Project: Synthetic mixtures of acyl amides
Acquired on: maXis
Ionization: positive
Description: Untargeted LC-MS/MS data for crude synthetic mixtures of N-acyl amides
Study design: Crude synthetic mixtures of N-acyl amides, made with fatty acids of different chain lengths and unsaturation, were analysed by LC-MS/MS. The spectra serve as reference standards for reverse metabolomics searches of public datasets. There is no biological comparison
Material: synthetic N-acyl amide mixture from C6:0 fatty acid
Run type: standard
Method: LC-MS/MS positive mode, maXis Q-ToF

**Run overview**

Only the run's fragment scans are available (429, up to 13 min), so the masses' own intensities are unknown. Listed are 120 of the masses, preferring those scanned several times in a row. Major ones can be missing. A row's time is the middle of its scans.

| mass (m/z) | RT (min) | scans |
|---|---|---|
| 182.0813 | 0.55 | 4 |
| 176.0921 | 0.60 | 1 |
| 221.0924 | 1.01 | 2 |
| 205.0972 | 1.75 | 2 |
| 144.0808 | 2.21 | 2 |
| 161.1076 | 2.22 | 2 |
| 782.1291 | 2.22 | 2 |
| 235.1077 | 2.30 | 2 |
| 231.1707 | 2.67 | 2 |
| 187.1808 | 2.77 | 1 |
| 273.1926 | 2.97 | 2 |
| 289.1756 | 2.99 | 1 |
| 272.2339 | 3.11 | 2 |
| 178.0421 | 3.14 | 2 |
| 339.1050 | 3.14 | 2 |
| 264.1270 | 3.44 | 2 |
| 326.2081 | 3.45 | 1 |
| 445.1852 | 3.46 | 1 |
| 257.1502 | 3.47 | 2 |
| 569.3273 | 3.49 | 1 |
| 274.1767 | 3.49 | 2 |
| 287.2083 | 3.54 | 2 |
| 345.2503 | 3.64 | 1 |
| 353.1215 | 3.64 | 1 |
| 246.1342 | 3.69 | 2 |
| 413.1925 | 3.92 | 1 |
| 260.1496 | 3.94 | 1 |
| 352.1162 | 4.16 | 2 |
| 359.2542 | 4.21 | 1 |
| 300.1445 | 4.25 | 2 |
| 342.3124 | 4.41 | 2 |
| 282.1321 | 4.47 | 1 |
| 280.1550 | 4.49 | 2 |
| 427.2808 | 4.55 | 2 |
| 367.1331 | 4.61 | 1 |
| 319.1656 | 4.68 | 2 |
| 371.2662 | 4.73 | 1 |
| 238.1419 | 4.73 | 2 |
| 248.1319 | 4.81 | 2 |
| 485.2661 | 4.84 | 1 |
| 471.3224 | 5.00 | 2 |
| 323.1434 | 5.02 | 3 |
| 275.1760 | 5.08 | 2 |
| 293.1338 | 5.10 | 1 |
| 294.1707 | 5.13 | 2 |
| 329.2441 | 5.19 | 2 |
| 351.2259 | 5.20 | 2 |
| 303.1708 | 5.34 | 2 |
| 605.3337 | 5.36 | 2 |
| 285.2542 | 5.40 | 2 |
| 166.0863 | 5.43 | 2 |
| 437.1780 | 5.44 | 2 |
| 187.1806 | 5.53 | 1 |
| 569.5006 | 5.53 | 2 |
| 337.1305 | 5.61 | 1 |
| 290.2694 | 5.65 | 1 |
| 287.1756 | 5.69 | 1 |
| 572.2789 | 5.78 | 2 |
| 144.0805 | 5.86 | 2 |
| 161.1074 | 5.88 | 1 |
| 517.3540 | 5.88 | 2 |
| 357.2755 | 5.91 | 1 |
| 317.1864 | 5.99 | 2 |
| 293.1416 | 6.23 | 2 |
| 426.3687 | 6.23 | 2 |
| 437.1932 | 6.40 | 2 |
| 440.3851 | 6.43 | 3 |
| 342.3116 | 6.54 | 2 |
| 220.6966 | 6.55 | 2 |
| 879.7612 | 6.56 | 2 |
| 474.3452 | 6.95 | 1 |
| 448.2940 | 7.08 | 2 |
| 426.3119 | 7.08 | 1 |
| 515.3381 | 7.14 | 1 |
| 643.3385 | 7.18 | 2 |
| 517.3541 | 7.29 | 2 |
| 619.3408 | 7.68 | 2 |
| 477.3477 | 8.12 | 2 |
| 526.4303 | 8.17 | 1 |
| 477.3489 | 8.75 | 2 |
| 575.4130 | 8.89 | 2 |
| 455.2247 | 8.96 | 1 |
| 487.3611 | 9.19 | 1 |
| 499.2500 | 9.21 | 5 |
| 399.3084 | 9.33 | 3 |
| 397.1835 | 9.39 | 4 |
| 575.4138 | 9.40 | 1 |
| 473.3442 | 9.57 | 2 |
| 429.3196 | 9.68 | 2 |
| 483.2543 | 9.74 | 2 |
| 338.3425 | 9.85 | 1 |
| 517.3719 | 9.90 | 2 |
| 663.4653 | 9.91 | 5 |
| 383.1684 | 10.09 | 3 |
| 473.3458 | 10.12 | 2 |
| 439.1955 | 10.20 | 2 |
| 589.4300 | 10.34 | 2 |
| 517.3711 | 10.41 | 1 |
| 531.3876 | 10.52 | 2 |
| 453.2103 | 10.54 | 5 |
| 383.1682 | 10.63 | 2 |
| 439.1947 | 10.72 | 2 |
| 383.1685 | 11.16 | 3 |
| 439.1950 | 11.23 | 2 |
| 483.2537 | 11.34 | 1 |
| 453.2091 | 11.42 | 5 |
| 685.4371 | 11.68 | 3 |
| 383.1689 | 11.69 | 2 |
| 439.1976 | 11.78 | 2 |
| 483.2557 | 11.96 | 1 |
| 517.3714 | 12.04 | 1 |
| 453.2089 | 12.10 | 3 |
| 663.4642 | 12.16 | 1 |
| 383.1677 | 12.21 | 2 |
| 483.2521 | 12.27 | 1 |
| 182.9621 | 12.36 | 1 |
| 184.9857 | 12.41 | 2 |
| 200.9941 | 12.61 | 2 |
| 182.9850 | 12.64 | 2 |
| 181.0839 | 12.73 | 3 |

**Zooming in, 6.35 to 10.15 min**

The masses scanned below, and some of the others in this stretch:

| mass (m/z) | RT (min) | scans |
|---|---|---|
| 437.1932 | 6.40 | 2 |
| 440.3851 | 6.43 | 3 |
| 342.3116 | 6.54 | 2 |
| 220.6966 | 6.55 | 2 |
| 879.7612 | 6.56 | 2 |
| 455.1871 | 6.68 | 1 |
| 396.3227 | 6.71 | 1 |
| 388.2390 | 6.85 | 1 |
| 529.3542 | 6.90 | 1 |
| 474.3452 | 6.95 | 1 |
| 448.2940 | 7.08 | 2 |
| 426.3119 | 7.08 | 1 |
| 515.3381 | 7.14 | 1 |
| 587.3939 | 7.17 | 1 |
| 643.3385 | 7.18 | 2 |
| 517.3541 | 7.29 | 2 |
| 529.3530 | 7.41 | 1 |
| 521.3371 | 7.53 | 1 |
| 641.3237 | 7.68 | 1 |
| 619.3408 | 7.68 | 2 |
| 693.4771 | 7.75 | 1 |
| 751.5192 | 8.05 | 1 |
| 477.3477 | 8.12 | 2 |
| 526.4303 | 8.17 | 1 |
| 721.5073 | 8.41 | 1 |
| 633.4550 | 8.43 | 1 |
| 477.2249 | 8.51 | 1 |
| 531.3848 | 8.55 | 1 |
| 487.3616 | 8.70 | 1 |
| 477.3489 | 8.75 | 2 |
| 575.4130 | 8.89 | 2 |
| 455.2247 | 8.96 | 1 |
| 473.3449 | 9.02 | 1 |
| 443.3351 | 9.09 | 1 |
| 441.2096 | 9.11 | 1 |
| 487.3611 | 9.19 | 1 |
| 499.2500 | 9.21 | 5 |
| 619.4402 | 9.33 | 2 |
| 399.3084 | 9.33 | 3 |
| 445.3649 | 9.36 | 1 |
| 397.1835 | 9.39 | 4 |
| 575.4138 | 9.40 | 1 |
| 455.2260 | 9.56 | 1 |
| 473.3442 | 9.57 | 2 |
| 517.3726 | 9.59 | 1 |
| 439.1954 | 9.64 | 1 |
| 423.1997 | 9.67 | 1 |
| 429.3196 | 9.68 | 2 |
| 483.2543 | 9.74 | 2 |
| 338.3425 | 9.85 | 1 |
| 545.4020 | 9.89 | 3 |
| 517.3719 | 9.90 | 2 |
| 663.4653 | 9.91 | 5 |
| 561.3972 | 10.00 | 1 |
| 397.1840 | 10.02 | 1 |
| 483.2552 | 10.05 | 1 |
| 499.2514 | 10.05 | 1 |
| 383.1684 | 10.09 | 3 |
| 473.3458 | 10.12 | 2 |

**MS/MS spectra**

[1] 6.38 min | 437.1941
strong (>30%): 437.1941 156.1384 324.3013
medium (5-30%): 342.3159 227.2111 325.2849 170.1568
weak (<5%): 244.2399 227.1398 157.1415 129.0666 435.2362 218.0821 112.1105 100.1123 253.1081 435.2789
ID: Ion formula C24H30NaO6+; adduct and structure open. This ion alone may not settle the call. Some main peaks are unassigned, so the spectrum may be mixed.

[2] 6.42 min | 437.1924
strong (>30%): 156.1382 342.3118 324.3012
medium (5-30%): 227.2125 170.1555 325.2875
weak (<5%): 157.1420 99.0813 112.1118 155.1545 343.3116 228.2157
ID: Tentative composition C24H30NaO6+. This ion alone may not settle the call. Some main peaks are unassigned, so the spectrum may be mixed.

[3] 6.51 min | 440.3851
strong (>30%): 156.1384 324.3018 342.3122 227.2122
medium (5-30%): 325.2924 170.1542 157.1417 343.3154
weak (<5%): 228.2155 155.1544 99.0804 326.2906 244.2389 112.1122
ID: Likely formula C25H49N3O3 ([M+H]+, ion C25H50N3O3+). (p = 0.95).
Chance of each structure for C25H49N3O3 [M+H]+:
  CCCCCC(=O)NCCCCN(CCCNC(=O)CCCCC)C(=O)CCCCC (in silico) (17%)
  other (83%)
Annotated peaks:
  155.1544 = C9H19N2+
  156.1384 = C9H18NO+
  170.1542 = C10H20NO+
  227.2122 = C13H27N2O+
  324.3018 = C19H38N3O+
  342.3122 = C19H40N3O2+

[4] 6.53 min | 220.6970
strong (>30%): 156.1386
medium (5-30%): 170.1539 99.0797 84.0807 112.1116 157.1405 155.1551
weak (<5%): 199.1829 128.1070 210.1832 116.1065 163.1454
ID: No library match. Formula: undetermined.

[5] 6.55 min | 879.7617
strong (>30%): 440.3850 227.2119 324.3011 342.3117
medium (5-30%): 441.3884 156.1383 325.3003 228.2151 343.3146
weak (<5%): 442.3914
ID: Tentative composition C50H99N6O6+. This ion alone may not settle the call. (p = 0.56).
Annotated peaks:
  156.1383 = C9H18NO+
  227.2119 = C13H27N2O+
  324.3011 = C19H38N3O+
  342.3117 = C19H40N3O2+
  440.3850 = C25H50N3O3+

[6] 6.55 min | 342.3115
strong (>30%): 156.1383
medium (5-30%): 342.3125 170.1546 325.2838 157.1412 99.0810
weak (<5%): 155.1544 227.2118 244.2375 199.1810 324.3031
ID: Ion formula C19H40N3O2+; adduct and structure open. (p = 1.00).
Annotated peaks:
  99.0810 = C6H11O+
  156.1383 = C9H18NO+
  170.1546 = C10H20NO+
  325.2838 = C19H37N2O2+
  342.3125 = C19H40N3O2+ precursor

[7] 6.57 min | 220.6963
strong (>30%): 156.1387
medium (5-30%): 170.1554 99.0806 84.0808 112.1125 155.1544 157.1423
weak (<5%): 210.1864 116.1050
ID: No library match. Formula: undetermined.

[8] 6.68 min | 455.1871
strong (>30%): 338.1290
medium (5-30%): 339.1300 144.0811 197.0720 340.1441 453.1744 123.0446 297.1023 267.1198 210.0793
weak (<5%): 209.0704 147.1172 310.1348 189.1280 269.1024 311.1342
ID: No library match. Formula: undetermined. By mass alone: 144.0811 C10H10N+, 123.0446 C7H7O2+.

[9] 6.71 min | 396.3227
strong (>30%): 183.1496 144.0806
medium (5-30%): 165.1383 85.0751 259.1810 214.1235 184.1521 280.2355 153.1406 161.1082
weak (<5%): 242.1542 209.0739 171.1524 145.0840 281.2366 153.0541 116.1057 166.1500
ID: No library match. Formula candidates: C22H42N3O3+ 0.31. By mass alone: 165.1383 C10H17N2+, 144.0806 C10H10N+.

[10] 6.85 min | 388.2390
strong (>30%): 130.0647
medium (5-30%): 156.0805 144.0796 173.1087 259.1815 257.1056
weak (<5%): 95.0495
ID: Likely formula C25H29N3O ([M+H]+, ion C25H30N3O+). (p = 0.85).
Annotated peaks:
  95.0495 = C6H7O+
  130.0647 = C9H8N+
  156.0805 = C11H10N+
  259.1815 = C16H23N2O+

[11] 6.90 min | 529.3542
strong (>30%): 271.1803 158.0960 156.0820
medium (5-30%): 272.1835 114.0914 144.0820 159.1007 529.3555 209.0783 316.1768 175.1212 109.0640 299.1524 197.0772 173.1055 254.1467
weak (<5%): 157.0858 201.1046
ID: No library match. Formula: undetermined. By mass alone: 158.0960 C11H12N+, 114.0914 C6H12NO+.

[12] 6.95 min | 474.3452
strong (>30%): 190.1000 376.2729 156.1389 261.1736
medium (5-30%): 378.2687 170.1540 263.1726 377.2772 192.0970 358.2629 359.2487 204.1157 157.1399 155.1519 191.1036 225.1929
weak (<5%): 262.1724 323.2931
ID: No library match. Formula: undetermined. By mass alone: 170.1540 C10H20NO+, 156.1389 C9H18NO+.

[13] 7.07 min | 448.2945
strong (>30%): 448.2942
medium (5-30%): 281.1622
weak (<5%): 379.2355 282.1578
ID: Likely formula C26H39N3O2 ([M+Na]+, ion C26H39N3NaO2+). (p = 0.71).
Annotated peaks:
  281.1622 = C16H22N2NaO+
  282.1578 = C15H21N3NaO+
  379.2355 = C22H32N2NaO2+
  448.2942 = C26H39N3NaO2+ precursor

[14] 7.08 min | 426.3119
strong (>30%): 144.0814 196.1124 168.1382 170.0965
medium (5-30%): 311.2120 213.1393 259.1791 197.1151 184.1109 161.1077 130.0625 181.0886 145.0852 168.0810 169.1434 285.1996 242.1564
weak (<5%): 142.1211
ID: Elutes with scan 13, and together they fit one molecule, C26H39N3O2, as [M+Na]+ there and [M+H]+ here. From this scan alone: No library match. Formula candidates: C26H40N3O2+ 0.50. Top candidate: [M+H]+ of C26H39N3O2. If C26H40N3O2+: fragment formulas: 311.2120 C20H27N2O+, 213.1393 C14H17N2+, 196.1124 C14H14N+, 170.0965 C12H12N+, 168.1382 C10H18NO+, 168.0810 C12H10N+, 161.1077 C10H13N2+, 144.0814 C10H10N+.

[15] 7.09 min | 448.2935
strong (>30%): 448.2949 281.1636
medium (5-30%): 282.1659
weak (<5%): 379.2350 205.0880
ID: Ion formula C26H39N3NaO2+; adduct and structure open. This scan alone may not settle the call. (p = 0.96).
Annotated peaks:
  281.1636 = C18H21N2O+
  379.2350 = C22H32N2NaO2+
  448.2949 = C26H39N3NaO2+ precursor

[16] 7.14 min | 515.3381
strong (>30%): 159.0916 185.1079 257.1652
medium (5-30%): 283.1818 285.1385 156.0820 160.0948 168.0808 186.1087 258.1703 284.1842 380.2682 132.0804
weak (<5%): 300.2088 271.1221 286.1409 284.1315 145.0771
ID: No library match. Formula: undetermined. By mass alone: 159.0916 C10H11N2+, 132.0804 C9H10N+. Possible markers: 159.0916 (tryptophan immonium).

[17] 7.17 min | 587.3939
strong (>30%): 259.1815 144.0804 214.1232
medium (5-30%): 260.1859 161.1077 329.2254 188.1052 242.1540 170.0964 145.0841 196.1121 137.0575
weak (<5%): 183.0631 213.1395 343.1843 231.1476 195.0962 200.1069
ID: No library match. Formula: undetermined. By mass alone: 170.0964 C12H12N+, 161.1077 C10H13N2+, 144.0804 C10H10N+.

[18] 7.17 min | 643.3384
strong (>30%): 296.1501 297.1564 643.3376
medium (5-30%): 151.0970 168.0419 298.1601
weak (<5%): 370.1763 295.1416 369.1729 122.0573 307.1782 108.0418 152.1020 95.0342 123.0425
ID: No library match. Formula candidates: C38H47N2O7+ 0.08.

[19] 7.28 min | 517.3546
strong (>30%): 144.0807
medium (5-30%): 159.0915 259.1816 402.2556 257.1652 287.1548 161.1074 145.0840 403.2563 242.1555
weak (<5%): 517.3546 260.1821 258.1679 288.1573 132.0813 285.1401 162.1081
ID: Ion formula C32H45N4O2+; adduct and structure open. (p = 0.99). Likely class: Indoles and derivatives.
Annotated peaks:
  144.0807 = C10H10N+
  159.0915 = C10H11N2+
  161.1074 = C10H13N2+
  257.1652 = C16H21N2O+
  287.1548 = C20H19N2+
  402.2556 = C28H34O2+•
  517.3546 = C32H45N4O2+ precursor

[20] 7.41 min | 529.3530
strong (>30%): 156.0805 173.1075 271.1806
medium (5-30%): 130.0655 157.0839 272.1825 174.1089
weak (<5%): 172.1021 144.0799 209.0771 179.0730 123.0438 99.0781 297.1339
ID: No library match. Formula: undetermined. By mass alone: 173.1075 C11H13N2+, 156.0805 C11H10N+, 130.0655 C9H8N+. Possible markers: 130.0655 (indole methylene).

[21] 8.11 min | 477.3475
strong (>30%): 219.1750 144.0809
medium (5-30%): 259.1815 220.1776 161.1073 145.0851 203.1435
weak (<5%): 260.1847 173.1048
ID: Ion formula C31H45N2O2+; adduct and structure open. (p = 0.98). Likely class: Indoles and derivatives.
Annotated peaks:
  144.0809 = C10H10N+
  161.1073 = C10H13N2+
  203.1435 = C14H19O+
  219.1750 = C15H23O+
  259.1815 = C16H23N2O+

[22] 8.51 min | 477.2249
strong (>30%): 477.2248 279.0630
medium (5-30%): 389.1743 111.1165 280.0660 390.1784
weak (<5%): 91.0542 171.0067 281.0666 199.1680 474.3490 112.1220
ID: Tentatively CC(C)C(=O)OCC(C)(C)C(OC(=O)c1ccccc1C(=O)OCc1ccccc1)C(C)C or a related isomer (C27H34O6, [M+Na]+). (p = 0.56). Likely class: Benzene and substituted derivatives.
Annotated peaks:
  91.0542 = C7H7+
  111.1165 = C8H15+
  279.0630 = C15H12NaO4+
  389.1743 = C25H25O4+
  477.2248 = C27H34NaO6+ precursor

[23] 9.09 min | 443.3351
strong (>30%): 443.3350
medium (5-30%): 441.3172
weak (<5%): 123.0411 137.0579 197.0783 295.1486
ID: Tentative composition C23H48NaO6+.

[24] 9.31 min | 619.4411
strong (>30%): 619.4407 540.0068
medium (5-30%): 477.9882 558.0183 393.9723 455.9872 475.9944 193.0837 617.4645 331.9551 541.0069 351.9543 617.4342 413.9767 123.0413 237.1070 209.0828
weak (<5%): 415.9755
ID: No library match. Formula: undetermined.

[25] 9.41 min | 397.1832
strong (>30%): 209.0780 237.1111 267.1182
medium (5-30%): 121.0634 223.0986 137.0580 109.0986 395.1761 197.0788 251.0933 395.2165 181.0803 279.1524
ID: Tentative composition C18H30NaO8+. The call may need more than this one scan. (p = 0.58).
Annotated peaks:
  137.0580 = C6H10NaO2+
  197.0788 = C8H14NaO4+
  209.0780 = C9H14NaO4+
  237.1111 = C13H17O4+

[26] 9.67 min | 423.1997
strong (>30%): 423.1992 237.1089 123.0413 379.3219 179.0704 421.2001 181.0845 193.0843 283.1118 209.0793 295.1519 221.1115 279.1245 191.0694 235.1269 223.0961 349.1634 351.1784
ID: Tentative composition C20H32NaO8+. (p = 0.78).
Chance of each structure for C20H32O8 [M+Na]+:
  CC(C)CC1OC(=O)C(C)OC(=O)C(CC(C)C)OC(=O)C(C(C)C)OC1=O (in silico) (6%)
  CC(C)CC1OC(=O)C(C)OC(=O)C(C(C)C)OC(=O)C(CC(C)C)OC1=O (in silico) (4%)
  other (90%)
Annotated peaks:
  123.0413 = C5H8NaO2+
  179.0704 = C10H11O3+
  191.0694 = C11H11O3+
  193.0843 = C9H14NaO3+
  209.0793 = C9H14NaO4+
  223.0961 = C12H15O4+
  237.1089 = C11H18NaO4+
  295.1519 = C14H24NaO5+
  351.1784 = C17H28NaO6+
  423.1992 = C20H32NaO8+ precursor

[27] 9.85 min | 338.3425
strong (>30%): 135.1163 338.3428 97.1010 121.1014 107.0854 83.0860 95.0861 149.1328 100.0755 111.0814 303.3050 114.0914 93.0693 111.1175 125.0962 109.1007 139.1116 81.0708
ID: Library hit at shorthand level: FA 22:1 amide | C22H43NO | [M+H]+. Belongs to fatty acid amide.
Annotated peaks:
  81.0708 = C6H9+
  83.0860 = C6H11+
  93.0693 = C7H9+
  95.0861 = C7H11+
  97.1010 = C7H13+
  100.0755 = C5H10NO+
  107.0854 = C8H11+
  109.1007 = C8H13+
  111.0814 = C7H11O+
  111.1175 = C8H15+
  114.0914 = C6H12NO+
  121.1014 = C9H13+
  125.0962 = C8H13O+
  135.1163 = C10H15+
  139.1116 = C9H15O+
  149.1328 = C11H17+
  303.3050 = C22H39+
  338.3428 = C22H44NO+ precursor

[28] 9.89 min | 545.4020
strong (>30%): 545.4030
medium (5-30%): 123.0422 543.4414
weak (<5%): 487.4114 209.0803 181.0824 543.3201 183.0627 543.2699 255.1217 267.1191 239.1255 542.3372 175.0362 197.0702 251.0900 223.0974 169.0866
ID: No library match. Formula: undetermined. By mass alone: 169.0866 C9H13O3+.

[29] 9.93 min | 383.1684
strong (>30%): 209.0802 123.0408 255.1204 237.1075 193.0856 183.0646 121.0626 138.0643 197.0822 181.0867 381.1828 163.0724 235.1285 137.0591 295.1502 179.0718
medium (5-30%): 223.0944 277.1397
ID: Likely formula C17H28O8 ([M+Na]+, ion C17H28NaO8+). (p = 0.85).
Annotated peaks:
  121.0626 = C6H10NaO+
  123.0408 = C5H8NaO2+
  137.0591 = C8H9O2+
  163.0724 = C8H12NaO2+
  181.0867 = C10H13O3+
  183.0646 = C9H11O4+
  193.0856 = C11H13O3+
  209.0802 = C11H13O4+
  223.0944 = C10H16NaO4+
  255.1204 = C11H20NaO5+

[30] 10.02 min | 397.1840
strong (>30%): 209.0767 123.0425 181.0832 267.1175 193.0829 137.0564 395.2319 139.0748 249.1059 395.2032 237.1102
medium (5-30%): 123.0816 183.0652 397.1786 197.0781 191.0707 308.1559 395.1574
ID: Ion formula C18H30NaO8+; adduct and structure open. This scan alone may not settle the call.

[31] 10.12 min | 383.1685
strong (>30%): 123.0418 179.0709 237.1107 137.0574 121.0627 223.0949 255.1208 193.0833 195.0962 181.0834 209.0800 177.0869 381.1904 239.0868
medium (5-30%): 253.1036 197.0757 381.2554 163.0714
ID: Likely formula C17H28O8 ([M+Na]+, ion C17H28NaO8+). This scan alone may not settle the call. (p = 0.79).
Annotated peaks:
  121.0627 = C6H10NaO+
  123.0418 = C5H8NaO2+
  137.0574 = C6H10NaO2+
  179.0709 = C10H11O3+
  181.0834 = C8H14NaO3+
  193.0833 = C9H14NaO3+
  209.0800 = C11H13O4+
  223.0949 = C10H16NaO4+
  237.1107 = C11H18NaO4+
  253.1036 = C11H18NaO5+
  255.1208 = C11H20NaO5+

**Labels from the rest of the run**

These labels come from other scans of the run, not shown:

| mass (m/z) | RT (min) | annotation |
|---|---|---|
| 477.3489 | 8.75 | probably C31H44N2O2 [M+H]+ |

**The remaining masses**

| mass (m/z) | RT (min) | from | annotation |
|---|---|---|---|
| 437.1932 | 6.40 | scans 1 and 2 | probably C24H30NaO6+ (the spectrum may be mixed) |
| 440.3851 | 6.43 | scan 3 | probably C25H49N3O3 [M+H]+ |
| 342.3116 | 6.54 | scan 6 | C19H40N3O2+ |
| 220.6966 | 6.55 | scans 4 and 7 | unknown |
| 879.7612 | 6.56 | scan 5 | tentatively C50H99N6O6+ |
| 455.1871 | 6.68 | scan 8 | unknown |
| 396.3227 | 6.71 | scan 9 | unknown |
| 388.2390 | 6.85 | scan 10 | probably C25H29N3O [M+H]+ |
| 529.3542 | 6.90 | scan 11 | unknown |
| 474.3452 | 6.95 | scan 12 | unknown |
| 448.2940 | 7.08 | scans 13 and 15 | probably C26H39N3O2 [M+Na]+ |
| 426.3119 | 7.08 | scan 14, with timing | probably [M+H]+ of the molecule that gives 448.2940 (C26H39N3O2) |
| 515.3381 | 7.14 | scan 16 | unknown |
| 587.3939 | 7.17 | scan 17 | unknown |
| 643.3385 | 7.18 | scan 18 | unknown |
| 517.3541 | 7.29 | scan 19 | C32H45N4O2+ |
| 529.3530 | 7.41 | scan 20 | unknown |
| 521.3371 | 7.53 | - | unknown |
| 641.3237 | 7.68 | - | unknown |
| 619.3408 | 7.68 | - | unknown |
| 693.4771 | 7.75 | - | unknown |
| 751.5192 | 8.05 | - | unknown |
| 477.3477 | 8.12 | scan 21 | C31H45N2O2+ |
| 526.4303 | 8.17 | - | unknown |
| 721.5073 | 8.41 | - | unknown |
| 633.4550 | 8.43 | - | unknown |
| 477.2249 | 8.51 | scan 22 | tentatively CC(C)C(=O)OCC(C)(C)C(OC(=O)c1ccccc1C(=O)OCc1ccccc1)C(C)C or an isomer, C27H34O6 [M+Na]+, usually a lab contaminant |
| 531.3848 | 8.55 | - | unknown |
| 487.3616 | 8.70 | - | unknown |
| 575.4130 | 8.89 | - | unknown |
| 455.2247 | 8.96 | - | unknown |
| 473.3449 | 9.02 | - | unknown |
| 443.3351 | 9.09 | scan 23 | tentatively C23H48NaO6+ |
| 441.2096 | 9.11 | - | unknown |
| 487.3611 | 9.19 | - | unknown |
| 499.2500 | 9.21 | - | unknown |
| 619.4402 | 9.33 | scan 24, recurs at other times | unknown (perhaps background, or a peak's tail) |
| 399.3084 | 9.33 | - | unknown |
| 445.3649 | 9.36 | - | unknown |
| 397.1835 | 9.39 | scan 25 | tentatively C18H30NaO8+ |
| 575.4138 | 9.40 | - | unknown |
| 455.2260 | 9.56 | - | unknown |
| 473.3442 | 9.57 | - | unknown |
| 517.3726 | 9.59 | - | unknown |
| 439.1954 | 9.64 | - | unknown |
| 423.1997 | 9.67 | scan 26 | tentatively C20H32NaO8+ |
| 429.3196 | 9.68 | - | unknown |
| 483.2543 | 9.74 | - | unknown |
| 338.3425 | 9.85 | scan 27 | putatively FA 22:1 amide, C22H43NO [M+H]+, usually a lab contaminant |
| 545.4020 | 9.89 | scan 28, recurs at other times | unknown (perhaps background, or a peak's tail) |
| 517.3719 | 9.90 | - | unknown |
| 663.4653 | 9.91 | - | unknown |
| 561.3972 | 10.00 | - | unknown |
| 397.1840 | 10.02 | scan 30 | probably C18H30NaO8+ |
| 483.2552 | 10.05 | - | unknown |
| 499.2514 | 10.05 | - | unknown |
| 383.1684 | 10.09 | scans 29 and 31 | probably C17H28O8 [M+Na]+ |
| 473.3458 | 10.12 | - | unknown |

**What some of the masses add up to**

- At 7.08 min, 2 masses probably come from one molecule, C26H39N3O2: 448.2940 [M+Na]+ and 426.3119 [M+H]+.